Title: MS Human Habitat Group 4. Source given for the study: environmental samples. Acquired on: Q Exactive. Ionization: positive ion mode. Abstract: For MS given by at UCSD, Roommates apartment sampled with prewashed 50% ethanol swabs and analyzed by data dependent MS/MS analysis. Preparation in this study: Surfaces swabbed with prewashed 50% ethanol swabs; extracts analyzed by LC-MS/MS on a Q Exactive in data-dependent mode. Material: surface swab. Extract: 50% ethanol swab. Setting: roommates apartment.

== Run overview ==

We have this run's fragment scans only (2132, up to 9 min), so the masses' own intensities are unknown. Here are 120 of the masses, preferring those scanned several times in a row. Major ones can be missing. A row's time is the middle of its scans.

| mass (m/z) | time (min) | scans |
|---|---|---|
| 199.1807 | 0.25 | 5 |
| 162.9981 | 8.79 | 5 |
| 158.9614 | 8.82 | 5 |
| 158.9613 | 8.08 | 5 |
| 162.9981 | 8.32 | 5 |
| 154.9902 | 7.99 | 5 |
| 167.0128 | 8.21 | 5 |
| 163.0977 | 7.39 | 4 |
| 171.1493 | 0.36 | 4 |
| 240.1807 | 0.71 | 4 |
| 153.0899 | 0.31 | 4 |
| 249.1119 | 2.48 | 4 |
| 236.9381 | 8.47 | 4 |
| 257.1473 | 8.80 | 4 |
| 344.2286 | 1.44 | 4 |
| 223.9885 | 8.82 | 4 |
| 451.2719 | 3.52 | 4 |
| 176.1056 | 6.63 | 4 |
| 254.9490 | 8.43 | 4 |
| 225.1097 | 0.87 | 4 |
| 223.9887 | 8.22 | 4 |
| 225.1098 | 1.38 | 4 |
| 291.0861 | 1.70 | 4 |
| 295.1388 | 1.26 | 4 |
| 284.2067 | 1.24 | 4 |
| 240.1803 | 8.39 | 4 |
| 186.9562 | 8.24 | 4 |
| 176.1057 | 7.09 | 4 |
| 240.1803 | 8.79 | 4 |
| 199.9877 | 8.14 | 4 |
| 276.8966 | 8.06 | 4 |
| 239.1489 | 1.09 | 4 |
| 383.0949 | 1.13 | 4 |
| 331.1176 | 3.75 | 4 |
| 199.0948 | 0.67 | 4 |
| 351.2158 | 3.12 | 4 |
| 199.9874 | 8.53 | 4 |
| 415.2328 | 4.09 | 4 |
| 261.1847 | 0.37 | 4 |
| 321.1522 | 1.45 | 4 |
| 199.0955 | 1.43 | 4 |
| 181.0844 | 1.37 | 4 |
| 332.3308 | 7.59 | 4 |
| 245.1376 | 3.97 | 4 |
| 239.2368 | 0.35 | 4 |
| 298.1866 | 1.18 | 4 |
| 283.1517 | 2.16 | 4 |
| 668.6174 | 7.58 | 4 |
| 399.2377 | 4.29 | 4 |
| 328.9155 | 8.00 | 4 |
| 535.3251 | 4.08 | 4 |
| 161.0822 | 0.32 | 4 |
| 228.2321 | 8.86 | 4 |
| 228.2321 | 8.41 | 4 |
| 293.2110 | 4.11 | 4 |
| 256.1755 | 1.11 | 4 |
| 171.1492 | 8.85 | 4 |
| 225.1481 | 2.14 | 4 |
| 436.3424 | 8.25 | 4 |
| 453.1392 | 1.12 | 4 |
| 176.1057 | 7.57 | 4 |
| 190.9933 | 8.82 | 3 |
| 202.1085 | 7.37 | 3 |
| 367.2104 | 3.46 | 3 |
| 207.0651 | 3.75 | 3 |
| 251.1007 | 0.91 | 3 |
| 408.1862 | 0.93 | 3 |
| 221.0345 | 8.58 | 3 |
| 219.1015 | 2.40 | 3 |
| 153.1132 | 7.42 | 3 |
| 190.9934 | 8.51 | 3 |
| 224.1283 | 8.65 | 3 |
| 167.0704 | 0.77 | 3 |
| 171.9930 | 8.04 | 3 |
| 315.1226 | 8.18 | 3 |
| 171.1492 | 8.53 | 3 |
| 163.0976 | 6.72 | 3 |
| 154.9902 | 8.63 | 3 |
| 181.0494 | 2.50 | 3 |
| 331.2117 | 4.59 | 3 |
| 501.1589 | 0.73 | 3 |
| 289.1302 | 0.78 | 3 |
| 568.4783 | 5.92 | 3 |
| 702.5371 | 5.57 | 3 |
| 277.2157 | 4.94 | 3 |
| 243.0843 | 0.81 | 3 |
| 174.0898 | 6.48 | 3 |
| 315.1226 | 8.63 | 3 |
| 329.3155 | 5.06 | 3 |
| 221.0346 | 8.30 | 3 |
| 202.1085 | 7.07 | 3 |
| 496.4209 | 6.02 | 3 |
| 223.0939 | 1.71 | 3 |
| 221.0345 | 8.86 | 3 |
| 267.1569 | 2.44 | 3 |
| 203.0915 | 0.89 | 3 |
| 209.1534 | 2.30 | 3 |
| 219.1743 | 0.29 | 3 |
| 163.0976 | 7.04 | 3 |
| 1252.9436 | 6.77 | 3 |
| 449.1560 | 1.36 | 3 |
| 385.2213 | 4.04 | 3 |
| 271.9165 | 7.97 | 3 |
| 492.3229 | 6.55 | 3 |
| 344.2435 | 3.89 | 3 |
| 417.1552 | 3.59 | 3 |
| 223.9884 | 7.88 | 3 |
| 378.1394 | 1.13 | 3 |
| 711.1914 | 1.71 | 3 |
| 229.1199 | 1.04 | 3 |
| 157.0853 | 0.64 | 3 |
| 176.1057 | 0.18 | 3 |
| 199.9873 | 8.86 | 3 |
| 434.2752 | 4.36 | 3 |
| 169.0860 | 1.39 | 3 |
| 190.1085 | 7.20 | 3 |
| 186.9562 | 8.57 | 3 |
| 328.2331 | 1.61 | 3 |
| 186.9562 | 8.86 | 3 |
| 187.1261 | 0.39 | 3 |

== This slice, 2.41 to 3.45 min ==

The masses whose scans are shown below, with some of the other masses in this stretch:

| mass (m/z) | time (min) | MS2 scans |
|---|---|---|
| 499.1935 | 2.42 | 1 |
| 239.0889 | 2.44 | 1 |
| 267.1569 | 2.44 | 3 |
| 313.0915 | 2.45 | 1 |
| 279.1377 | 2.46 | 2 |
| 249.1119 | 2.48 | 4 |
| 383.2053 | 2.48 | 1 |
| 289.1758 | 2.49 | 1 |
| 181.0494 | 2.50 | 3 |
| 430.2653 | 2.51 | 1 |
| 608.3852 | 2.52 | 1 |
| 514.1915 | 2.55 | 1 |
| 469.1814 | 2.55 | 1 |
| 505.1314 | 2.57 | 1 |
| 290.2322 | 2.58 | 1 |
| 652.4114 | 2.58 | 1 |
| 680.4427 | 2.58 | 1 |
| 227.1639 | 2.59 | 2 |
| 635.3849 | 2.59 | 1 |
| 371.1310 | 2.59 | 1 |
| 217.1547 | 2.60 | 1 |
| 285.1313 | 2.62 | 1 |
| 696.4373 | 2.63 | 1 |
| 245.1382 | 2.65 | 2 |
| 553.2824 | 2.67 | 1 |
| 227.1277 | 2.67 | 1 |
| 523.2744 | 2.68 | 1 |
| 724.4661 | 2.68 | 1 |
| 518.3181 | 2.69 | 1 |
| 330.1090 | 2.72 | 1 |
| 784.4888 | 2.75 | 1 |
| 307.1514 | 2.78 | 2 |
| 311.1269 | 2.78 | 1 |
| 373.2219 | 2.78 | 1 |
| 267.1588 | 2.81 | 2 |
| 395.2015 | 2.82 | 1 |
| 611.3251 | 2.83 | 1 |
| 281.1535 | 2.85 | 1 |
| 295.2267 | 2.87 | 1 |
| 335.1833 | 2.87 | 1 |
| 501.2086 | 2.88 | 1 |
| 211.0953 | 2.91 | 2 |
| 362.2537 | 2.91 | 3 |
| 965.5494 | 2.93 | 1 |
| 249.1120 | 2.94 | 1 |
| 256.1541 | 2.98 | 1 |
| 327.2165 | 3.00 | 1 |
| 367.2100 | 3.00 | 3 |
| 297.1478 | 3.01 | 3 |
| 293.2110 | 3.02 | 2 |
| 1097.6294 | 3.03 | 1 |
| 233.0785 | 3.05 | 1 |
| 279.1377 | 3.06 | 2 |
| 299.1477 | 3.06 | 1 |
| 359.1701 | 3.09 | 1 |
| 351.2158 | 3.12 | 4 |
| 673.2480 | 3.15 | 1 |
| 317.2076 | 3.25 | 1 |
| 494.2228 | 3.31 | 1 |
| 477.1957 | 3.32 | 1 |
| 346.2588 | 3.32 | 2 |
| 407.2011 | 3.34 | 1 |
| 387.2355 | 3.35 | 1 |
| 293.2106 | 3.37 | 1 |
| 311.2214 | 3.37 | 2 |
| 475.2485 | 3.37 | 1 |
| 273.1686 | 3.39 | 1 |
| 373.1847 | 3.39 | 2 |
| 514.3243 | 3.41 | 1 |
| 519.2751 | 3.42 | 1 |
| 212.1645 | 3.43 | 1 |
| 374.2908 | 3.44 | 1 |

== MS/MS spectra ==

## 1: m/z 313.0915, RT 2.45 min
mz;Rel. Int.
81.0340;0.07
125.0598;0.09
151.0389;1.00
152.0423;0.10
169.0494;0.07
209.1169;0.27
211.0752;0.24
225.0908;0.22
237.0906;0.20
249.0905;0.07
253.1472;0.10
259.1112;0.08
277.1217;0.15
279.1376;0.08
Best ion formula, uncertain: C14H17O8+. Confidence 0.88.
Peak formulas, by exact mass: m/z 81.0340 C5H5O+ | m/z 125.0598 C7H9O2+ | m/z 151.0389 C8H7O3+ | m/z 169.0494 C8H9O4+

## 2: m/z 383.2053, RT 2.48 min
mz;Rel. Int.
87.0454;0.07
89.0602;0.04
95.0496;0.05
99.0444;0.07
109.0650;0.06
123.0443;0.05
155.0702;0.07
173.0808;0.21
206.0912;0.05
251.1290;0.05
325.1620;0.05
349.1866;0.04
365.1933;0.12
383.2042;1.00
Best ion formula, uncertain: C18H32NaO7+. This scan alone may not settle the call. Confidence 0.69.
Peak formulas, by exact mass: m/z 89.0602 C4H9O2+ | m/z 95.0496 C6H7O+ | m/z 99.0444 C5H7O2+ | m/z 109.0650 C7H9O+ | m/z 123.0443 C7H7O2+ | m/z 155.0702 C8H11O3+ | m/z 173.0808 C8H13O4+ | m/z 325.1620 C15H26NaO6+ loss of C3H6O | m/z 365.1933 C18H30NaO6+ loss of H2O | m/z 383.2042 C18H32NaO7+ (precursor)

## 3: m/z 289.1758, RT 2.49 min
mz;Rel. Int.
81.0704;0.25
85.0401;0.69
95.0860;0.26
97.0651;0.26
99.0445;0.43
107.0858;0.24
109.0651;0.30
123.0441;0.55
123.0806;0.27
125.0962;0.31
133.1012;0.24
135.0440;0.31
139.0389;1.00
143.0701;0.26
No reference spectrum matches. No confident formula. Small ions: 123.0806 C8H11O+, 123.0441 C7H7O2+, 109.0651 C7H9O+, 107.0858 C8H11+, 99.0445 C5H7O2+, 97.0651 C6H9O+, 95.0860 C7H11+, 85.0401 C3H5N2O+, 81.0704 C6H9+.

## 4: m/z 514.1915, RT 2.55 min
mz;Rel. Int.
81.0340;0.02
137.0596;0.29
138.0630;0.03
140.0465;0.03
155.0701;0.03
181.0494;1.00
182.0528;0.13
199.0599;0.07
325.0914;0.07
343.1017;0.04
[M+NH4]+ of C23H28O12; a weak lead is COc1cc(CO)ccc1OC1OC(COC(=O)c2cc(OC)c(O)c(OC)c2)C(O)C(O)C1O or something close to it. Confidence 0.58. Likely class: Tannins.
Peak formulas, by exact mass: m/z 137.0596 C8H9O2+ | m/z 181.0494 C9H9O4+ | m/z 199.0599 C9H11O5+ | m/z 325.0914 C15H17O8+ | m/z 343.1017 C15H19O9+

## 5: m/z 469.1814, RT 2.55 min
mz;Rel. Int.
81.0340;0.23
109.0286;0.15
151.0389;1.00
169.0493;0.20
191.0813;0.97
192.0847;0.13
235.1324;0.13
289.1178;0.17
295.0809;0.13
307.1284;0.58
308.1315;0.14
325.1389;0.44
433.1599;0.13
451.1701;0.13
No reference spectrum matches. Tentative formulas, best first: C21H29N2O10+ 0.83. If right, neutral C21H28N2O10, [M+H]+. Under C21H29N2O10+: fragments: 451.1701 C21H27N2O9+, 433.1599 C21H25N2O8+, 325.1389 C15H21N2O6+, 307.1284 C15H19N2O5+, 295.0809 C14H15O7+, 289.1178 C15H17N2O4+, 235.1324 C14H19O3+, 191.0813 C10H11N2O2+, 169.0493 C8H9O4+, 151.0389 C8H7O3+, 109.0286 C6H5O2+, 81.0340 C5H5O+. Mass differences fit 2 H2O to 433.1599, C6H10O5 to 307.1284, C6H12O6 to 289.1178.

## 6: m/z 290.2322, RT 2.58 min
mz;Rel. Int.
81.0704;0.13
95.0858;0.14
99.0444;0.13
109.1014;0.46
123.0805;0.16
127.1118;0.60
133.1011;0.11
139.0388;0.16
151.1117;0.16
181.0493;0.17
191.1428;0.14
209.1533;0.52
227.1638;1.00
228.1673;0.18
Likely formula C15H28O4 ([M+NH4]+, ion C15H32NO4+). Confidence 0.85.
Peak formulas, by exact mass: m/z 81.0704 C6H9+ | m/z 95.0858 C7H11+ | m/z 99.0444 C5H7O2+ | m/z 109.1014 C8H13+ | m/z 123.0805 C8H11O+ | m/z 127.1118 C8H15O+ | m/z 151.1117 C10H15O+ | m/z 191.1428 C13H19O+ | m/z 209.1533 C13H21O2+ | m/z 227.1638 C13H23O3+

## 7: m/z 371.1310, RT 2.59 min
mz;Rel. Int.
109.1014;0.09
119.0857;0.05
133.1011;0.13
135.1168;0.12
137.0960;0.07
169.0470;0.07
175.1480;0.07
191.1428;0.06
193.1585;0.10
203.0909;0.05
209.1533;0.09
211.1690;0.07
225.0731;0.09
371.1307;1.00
Best ion formula, uncertain: C15H24NaO9+. Confidence 0.59.
Peak formulas, by exact mass: m/z 109.1014 C8H13+ | m/z 119.0857 C9H11+ | m/z 135.1168 C10H15+ | m/z 137.0960 C9H13O+ | m/z 169.0470 C6H10NaO4+ | m/z 175.1480 C13H19+ | m/z 191.1428 C13H19O+ | m/z 203.0909 C9H15O5+ | m/z 209.1533 C13H21O2+ | m/z 225.0731 C9H14NaO5+ | m/z 371.1307 C15H24NaO9+ (precursor)

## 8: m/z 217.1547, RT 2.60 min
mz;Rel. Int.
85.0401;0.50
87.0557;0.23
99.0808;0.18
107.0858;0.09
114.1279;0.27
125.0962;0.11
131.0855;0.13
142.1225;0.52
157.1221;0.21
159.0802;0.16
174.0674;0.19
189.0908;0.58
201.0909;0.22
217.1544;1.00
Best ion formula, uncertain: C10H21N2O3+. Confidence 0.81.
Peak formulas, by exact mass: m/z 85.0401 C3H5N2O+ | m/z 87.0557 C3H7N2O+ | m/z 99.0808 C6H11O+ | m/z 107.0858 C8H11+ | m/z 114.1279 C7H16N+ | m/z 142.1225 C8H16NO+ loss of C2H5NO2 | m/z 157.1221 C9H17O2+ loss of CH4N2O | m/z 217.1544 C10H21N2O3+ (precursor)

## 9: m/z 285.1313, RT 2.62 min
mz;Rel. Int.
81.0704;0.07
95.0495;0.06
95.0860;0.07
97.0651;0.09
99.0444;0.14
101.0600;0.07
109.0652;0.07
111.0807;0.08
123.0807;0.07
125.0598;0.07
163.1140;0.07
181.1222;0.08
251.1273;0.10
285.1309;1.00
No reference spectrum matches. No confident formula. Small ions: 123.0807 C8H11O+, 111.0807 C7H11O+, 109.0652 C7H9O+, 101.0600 C5H9O2+, 99.0444 C5H7O2+, 97.0651 C6H9O+, 95.0860 C7H11+, 95.0495 C6H7O+, 81.0704 C6H9+.

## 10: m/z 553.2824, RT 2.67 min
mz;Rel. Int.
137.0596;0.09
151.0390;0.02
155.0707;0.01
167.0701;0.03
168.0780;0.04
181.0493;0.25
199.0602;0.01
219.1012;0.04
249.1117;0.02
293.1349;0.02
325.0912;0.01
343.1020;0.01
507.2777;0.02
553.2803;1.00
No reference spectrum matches. Tentative formulas, best first: C29H45O8S+ 0.41.

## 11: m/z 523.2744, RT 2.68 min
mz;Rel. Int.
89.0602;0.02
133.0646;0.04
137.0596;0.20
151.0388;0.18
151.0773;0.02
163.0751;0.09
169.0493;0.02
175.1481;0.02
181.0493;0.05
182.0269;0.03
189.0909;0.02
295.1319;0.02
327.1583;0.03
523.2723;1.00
Likely formula C22H44O12 ([M+Na]+, ion C22H44NaO12+). Another ion of the same compound would help confirm this. Confidence 0.81.
Peak formulas, by exact mass: m/z 89.0602 C4H9O2+ | m/z 133.0646 C9H9O+ | m/z 137.0596 C8H9O2+ | m/z 151.0388 C8H7O3+ | m/z 163.0751 C10H11O2+ | m/z 169.0493 C8H9O4+ | m/z 175.1481 C13H19+ | m/z 181.0493 C9H9O4+ | m/z 189.0909 C12H13O2+ | m/z 523.2723 C22H44NaO12+ (precursor)

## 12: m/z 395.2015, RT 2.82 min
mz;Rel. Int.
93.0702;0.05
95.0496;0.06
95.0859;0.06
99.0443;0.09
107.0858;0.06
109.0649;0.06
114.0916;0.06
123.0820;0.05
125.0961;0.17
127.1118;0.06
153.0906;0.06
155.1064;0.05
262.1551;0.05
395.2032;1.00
Likely formula C19H32O7 ([M+Na]+, ion C19H32NaO7+). Confidence 0.80.
Peak formulas, by exact mass: m/z 93.0702 C7H9+ | m/z 95.0496 C6H7O+ | m/z 95.0859 C7H11+ | m/z 99.0443 C5H7O2+ | m/z 107.0858 C8H11+ | m/z 109.0649 C7H9O+ | m/z 127.1118 C8H15O+ | m/z 153.0906 C9H13O2+ | m/z 155.1064 C9H15O2+ | m/z 395.2032 C19H32NaO7+ (precursor)

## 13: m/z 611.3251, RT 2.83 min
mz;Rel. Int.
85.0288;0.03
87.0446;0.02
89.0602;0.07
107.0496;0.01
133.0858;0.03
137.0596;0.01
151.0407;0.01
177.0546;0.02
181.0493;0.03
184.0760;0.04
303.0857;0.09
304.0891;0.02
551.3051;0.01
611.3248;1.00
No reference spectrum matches. No confident formula. Mass differences fit C2H4O2 to 551.3051. Small ions: 107.0496 C7H7O+, 89.0602 C4H9O2+, 87.0446 C4H7O2+, 85.0288 C4H5O2+.

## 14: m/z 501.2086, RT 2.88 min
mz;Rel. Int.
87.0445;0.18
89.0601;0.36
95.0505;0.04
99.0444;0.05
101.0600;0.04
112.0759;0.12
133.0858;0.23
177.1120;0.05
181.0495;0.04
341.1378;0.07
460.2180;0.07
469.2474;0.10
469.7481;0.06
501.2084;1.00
[M+Na]+ of C25H34O9; a weak lead is OCC1OC(OC(CCc2ccc(O)cc2)CC(O)CCc2ccc(O)cc2)C(O)C(O)C1O or something close to it. Another ion of the same compound would help confirm this. Confidence 0.50.
Peak formulas, by exact mass: m/z 87.0445 C4H7O2+ | m/z 89.0601 C4H9O2+ | m/z 99.0444 C5H7O2+ | m/z 101.0600 C5H9O2+ | m/z 177.1120 C8H17O4+ | m/z 181.0495 C9H9O4+ | m/z 501.2084 C25H34NaO9+ (precursor)

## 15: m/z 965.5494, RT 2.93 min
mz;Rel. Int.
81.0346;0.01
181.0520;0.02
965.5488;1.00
The ion is C42H86NaO22+. Another ion of the same compound would help confirm this.

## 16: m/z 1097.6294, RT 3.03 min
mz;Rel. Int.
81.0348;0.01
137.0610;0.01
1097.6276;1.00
Best ion formula, uncertain: C48H98NaO25+. Another ion of the same compound would help confirm this.

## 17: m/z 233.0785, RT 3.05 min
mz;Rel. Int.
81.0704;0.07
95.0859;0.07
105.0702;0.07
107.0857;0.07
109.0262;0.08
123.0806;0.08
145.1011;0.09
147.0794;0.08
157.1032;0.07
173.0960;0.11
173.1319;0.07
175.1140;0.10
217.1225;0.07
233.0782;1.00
The ion is C11H14NaO4+. Another ion of the same compound would help confirm this.

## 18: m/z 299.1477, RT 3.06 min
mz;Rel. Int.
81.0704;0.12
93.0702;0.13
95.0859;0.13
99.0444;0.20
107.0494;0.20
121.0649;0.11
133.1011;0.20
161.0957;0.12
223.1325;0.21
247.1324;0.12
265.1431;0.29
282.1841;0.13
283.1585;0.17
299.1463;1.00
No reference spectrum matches. No confident formula. Small ions: 121.0649 C8H9O+, 107.0494 C7H7O+, 99.0444 C5H7O2+, 95.0859 C7H11+, 93.0702 C7H9+, 81.0704 C6H9+.

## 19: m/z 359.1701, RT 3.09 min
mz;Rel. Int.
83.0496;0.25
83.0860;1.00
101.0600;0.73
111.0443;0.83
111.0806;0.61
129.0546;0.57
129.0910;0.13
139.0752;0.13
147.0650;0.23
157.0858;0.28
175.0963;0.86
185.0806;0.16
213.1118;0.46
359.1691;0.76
Best ion formula, uncertain: C17H27O8+. Confidence 0.78.
Peak formulas, by exact mass: m/z 83.0496 C5H7O+ | m/z 83.0860 C6H11+ | m/z 101.0600 C5H9O2+ | m/z 111.0443 C6H7O2+ | m/z 111.0806 C7H11O+ | m/z 129.0546 C6H9O3+ | m/z 129.0910 C7H13O2+ | m/z 139.0752 C8H11O2+ | m/z 147.0650 C6H11O4+ | m/z 157.0858 C8H13O3+ | m/z 175.0963 C8H15O4+ | m/z 185.0806 C9H13O4+ | m/z 213.1118 C11H17O4+ | m/z 359.1691 C17H27O8+ (precursor)

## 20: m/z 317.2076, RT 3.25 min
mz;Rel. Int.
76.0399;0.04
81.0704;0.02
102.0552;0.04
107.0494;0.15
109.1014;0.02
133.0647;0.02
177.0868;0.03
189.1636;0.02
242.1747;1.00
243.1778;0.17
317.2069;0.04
Best ion formula, uncertain: C15H29N2O5+. Another ion of the same compound would help confirm this. Confidence 0.53.
Peak formulas, by exact mass: m/z 76.0399 C2H6NO2+ | m/z 107.0494 C7H7O+ | m/z 242.1747 C13H24NO3+ loss of C2H5NO2 | m/z 317.2069 C15H29N2O5+ (precursor)

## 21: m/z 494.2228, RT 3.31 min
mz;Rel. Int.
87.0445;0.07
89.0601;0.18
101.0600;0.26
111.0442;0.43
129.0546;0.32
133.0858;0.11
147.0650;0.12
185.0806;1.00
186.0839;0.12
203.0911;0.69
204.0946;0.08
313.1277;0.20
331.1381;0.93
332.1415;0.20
[M+NH4]+ of C21H32O12; best candidate, uncertain: O=C(O)CCCCC(=O)OCC(COC(=O)CCCCC(=O)O)OC(=O)CCCCC(=O)O. Confidence 0.69.
Peak formulas, by exact mass: m/z 87.0445 C4H7O2+ | m/z 89.0601 C4H9O2+ | m/z 101.0600 C5H9O2+ | m/z 111.0442 C6H7O2+ | m/z 129.0546 C6H9O3+ | m/z 147.0650 C6H11O4+ | m/z 185.0806 C9H13O4+ | m/z 203.0911 C9H15O5+ | m/z 313.1277 C15H21O7+ | m/z 331.1381 C15H23O8+
Candidates for C21H32O12 [M+NH4]+, with the chance of each: O=C(O)CCCCC(=O)OCC(COC(=O)CCCCC(=O)O)OC(=O)CCCCC(=O)O 69% | other 31%

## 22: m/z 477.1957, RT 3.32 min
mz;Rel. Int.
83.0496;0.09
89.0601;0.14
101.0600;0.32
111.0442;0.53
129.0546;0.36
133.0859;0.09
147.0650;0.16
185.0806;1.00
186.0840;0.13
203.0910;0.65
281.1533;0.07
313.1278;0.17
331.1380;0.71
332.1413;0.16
Elutes with scan 21, and together they fit one molecule, C21H32O12, as [M+NH4]+ there and [M+H]+ here. [M+H]+ of C21H32O12; best candidate, uncertain: O=C(O)CCCCC(=O)OCC(COC(=O)CCCCC(=O)O)OC(=O)CCCCC(=O)O. Confidence 0.69.
Peak formulas, by exact mass: m/z 83.0496 C5H7O+ | m/z 89.0601 C4H9O2+ | m/z 101.0600 C5H9O2+ | m/z 111.0442 C6H7O2+ | m/z 129.0546 C6H9O3+ | m/z 147.0650 C6H11O4+ | m/z 185.0806 C9H13O4+ | m/z 203.0910 C9H15O5+ | m/z 281.1533 C19H21O2+ | m/z 313.1278 C15H21O7+ | m/z 331.1380 C15H23O8+
Candidates for C21H32O12 [M+H]+, with the chance of each: O=C(O)CCCCC(=O)OCC(COC(=O)CCCCC(=O)O)OC(=O)CCCCC(=O)O 69% | other 31%

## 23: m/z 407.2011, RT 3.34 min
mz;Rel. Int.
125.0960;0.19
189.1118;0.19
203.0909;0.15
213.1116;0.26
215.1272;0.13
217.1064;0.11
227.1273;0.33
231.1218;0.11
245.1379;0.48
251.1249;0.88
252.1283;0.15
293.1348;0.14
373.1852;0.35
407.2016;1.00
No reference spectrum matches. No confident formula.

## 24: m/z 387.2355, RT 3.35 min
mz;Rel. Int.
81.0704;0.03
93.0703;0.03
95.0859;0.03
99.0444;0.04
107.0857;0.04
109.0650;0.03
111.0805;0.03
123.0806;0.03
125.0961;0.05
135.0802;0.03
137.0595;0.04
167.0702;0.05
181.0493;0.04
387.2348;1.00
Best ion formula, uncertain: C18H36NaO7+. Another ion of the same compound would help confirm this. Confidence 0.53.
Peak formulas, by exact mass: m/z 81.0704 C6H9+ | m/z 93.0703 C7H9+ | m/z 95.0859 C7H11+ | m/z 99.0444 C5H7O2+ | m/z 107.0857 C8H11+ | m/z 109.0650 C7H9O+ | m/z 111.0805 C7H11O+ | m/z 123.0806 C8H11O+ | m/z 135.0802 C9H11O+ | m/z 137.0595 C8H9O2+ | m/z 167.0702 C9H11O3+ | m/z 387.2348 C18H36NaO7+ (precursor)

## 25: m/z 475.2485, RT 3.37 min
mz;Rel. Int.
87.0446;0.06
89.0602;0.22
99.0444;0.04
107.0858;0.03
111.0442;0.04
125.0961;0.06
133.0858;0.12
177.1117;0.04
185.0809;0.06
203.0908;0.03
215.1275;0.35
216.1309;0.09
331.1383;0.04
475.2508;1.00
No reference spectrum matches. No confident formula. Small ions: 111.0442 C6H7O2+, 107.0858 C8H11+, 99.0444 C5H7O2+, 89.0602 C4H9O2+, 87.0446 C4H7O2+.

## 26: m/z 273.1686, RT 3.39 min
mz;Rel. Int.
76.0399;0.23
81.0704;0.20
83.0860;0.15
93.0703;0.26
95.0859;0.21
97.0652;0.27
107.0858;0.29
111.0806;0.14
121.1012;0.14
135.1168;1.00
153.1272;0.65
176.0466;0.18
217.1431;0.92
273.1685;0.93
Likely formula C14H24O5 ([M+H]+, ion C14H25O5+). This scan alone may not settle the call. Confidence 0.74.
Peak formulas, by exact mass: m/z 81.0704 C6H9+ | m/z 83.0860 C6H11+ | m/z 93.0703 C7H9+ | m/z 95.0859 C7H11+ | m/z 97.0652 C6H9O+ | m/z 107.0858 C8H11+ | m/z 111.0806 C7H11O+ | m/z 121.1012 C9H13+ | m/z 135.1168 C10H15+ | m/z 153.1272 C10H17O+ | m/z 217.1431 C11H21O4+ loss of C3H4O | m/z 273.1685 C14H25O5+ (precursor)

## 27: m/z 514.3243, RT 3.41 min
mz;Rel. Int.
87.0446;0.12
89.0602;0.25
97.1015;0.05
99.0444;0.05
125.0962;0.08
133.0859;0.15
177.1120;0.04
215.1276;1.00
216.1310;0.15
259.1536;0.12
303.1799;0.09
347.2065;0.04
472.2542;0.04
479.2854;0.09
Likely formula C23H44O11 ([M+NH4]+, ion C23H48NO11+). Confidence 0.79.
Peak formulas, by exact mass: m/z 87.0446 C4H7O2+ | m/z 89.0602 C4H9O2+ | m/z 97.1015 C7H13+ | m/z 99.0444 C5H7O2+ | m/z 215.1276 C11H19O4+ | m/z 259.1536 C13H23O5+ | m/z 479.2854 C23H43O10+ loss of H2O + NH3

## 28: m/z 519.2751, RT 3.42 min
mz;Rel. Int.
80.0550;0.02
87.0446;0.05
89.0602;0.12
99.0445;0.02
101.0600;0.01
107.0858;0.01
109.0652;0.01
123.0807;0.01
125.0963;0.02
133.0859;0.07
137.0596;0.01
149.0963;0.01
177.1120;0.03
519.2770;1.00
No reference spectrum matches. No confident formula. Small ions: 149.0963 C10H13O+, 123.0807 C8H11O+, 109.0652 C7H9O+, 107.0858 C8H11+, 101.0600 C5H9O2+, 99.0445 C5H7O2+, 89.0602 C4H9O2+, 87.0446 C4H7O2+.

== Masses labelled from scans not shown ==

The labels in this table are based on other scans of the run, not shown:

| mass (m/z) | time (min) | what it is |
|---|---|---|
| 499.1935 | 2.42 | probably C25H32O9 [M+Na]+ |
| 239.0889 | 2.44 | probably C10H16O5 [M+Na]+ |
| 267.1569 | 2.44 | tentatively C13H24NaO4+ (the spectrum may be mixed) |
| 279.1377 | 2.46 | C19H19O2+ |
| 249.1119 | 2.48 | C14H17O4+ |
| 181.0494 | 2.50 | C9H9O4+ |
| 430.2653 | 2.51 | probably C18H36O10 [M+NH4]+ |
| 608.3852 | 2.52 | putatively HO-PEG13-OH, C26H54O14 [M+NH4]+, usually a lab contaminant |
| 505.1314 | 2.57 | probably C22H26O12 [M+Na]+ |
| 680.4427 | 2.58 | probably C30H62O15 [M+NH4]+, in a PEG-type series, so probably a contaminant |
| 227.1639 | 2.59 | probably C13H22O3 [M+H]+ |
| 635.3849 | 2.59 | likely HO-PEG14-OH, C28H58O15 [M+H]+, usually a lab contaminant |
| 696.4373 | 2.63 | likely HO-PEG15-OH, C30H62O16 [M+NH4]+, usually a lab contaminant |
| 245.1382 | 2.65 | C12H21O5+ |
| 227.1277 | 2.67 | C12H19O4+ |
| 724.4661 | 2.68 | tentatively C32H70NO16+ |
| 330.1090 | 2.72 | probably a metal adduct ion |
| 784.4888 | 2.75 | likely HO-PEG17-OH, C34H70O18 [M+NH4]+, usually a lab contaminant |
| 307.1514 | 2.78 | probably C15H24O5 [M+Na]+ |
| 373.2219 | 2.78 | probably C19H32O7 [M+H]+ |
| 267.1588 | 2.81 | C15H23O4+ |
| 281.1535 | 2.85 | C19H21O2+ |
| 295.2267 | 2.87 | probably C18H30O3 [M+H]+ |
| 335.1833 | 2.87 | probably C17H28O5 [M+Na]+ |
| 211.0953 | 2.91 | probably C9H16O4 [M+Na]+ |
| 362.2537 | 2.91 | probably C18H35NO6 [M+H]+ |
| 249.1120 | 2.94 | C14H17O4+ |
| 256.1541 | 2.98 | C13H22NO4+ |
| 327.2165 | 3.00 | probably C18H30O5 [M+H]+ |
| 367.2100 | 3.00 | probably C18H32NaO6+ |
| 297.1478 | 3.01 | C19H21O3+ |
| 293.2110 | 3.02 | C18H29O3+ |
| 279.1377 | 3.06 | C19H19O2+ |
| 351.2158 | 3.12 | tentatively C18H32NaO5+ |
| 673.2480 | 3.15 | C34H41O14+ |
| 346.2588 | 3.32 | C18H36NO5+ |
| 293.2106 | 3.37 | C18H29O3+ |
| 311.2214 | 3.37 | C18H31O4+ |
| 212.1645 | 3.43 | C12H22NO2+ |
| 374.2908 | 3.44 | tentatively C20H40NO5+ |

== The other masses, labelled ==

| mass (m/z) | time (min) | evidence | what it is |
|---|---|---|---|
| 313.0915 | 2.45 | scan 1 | tentatively C14H17O8+ |
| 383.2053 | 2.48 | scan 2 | tentatively C18H32NaO7+ |
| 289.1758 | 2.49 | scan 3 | unknown |
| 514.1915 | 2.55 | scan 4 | tentatively COc1cc(CO)ccc1OC1OC(COC(=O)c2cc(OC)c(O)c(OC)c2)C(O)C(O)C1O or an isomer, C23H28O12 [M+NH4]+ |
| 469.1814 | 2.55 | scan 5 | unknown |
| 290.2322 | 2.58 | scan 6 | probably C15H28O4 [M+NH4]+ |
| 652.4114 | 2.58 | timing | probably [M+NH4]+ of the molecule that gives 635.3849 (likely HO-PEG14-OH), usually a lab contaminant |
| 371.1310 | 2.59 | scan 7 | tentatively C15H24NaO9+ |
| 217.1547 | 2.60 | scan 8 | tentatively C10H21N2O3+ |
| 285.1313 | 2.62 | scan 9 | unknown |
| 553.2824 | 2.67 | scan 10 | unknown |
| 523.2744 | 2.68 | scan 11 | probably C22H44O12 [M+Na]+ |
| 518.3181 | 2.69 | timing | probably [M+NH4]+ of the molecule that gives 523.2744 (C22H44O12) |
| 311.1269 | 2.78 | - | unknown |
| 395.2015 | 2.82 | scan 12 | probably C19H32O7 [M+Na]+ |
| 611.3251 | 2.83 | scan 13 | unknown |
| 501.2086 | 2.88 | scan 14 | tentatively OCC1OC(OC(CCc2ccc(O)cc2)CC(O)CCc2ccc(O)cc2)C(O)C(O)C1O or an isomer, C25H34O9 [M+Na]+ |
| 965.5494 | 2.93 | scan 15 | probably C42H86NaO22+, in a PEG-type series, so probably a contaminant |
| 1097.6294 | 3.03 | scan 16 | tentatively C48H98NaO25+, in a PEG-type series, so probably a contaminant |
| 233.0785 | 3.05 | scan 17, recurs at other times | probably C11H14NaO4+ (perhaps background, or a peak's tail) |
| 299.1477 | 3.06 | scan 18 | unknown |
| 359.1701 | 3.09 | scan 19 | tentatively C17H27O8+ |
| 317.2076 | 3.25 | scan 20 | tentatively C15H29N2O5+ |
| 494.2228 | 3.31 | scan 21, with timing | probably [M+NH4]+ of the molecule that gives 477.1957 (C21H32O12), usually a lab contaminant |
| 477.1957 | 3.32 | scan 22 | tentatively O=C(O)CCCCC(=O)OCC(COC(=O)CCCCC(=O)O)OC(=O)CCCCC(=O)O, C21H32O12 [M+H]+, usually a lab contaminant |
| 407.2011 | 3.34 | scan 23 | unknown |
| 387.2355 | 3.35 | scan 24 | tentatively C18H36NaO7+ |
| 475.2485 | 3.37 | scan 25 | unknown |
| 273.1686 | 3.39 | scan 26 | probably C14H24O5 [M+H]+ |
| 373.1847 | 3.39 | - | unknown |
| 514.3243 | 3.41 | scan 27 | probably C23H44O11 [M+NH4]+, in a PEG-type series, so probably a contaminant |
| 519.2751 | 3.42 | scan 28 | unknown |

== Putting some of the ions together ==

- At 2.59 min, 2 masses probably come from one molecule, likely HO-PEG14-OH (C28H58O15), usually a lab contaminant: 635.3849 [M+H]+ and 652.4114 [M+NH4]+.
- At 2.68 min, 2 masses probably come from one molecule, C22H44O12: 523.2744 [M+Na]+ and 518.3181 [M+NH4]+.
- At 3.32 min, 2 masses probably come from one molecule, tentatively O=C(O)CCCCC(=O)OCC(COC(=O)CCCCC(=O)O)OC(=O)CCCCC(=O)O (C21H32O12), usually a lab contaminant: 477.1957 [M+H]+ and 494.2228 [M+NH4]+.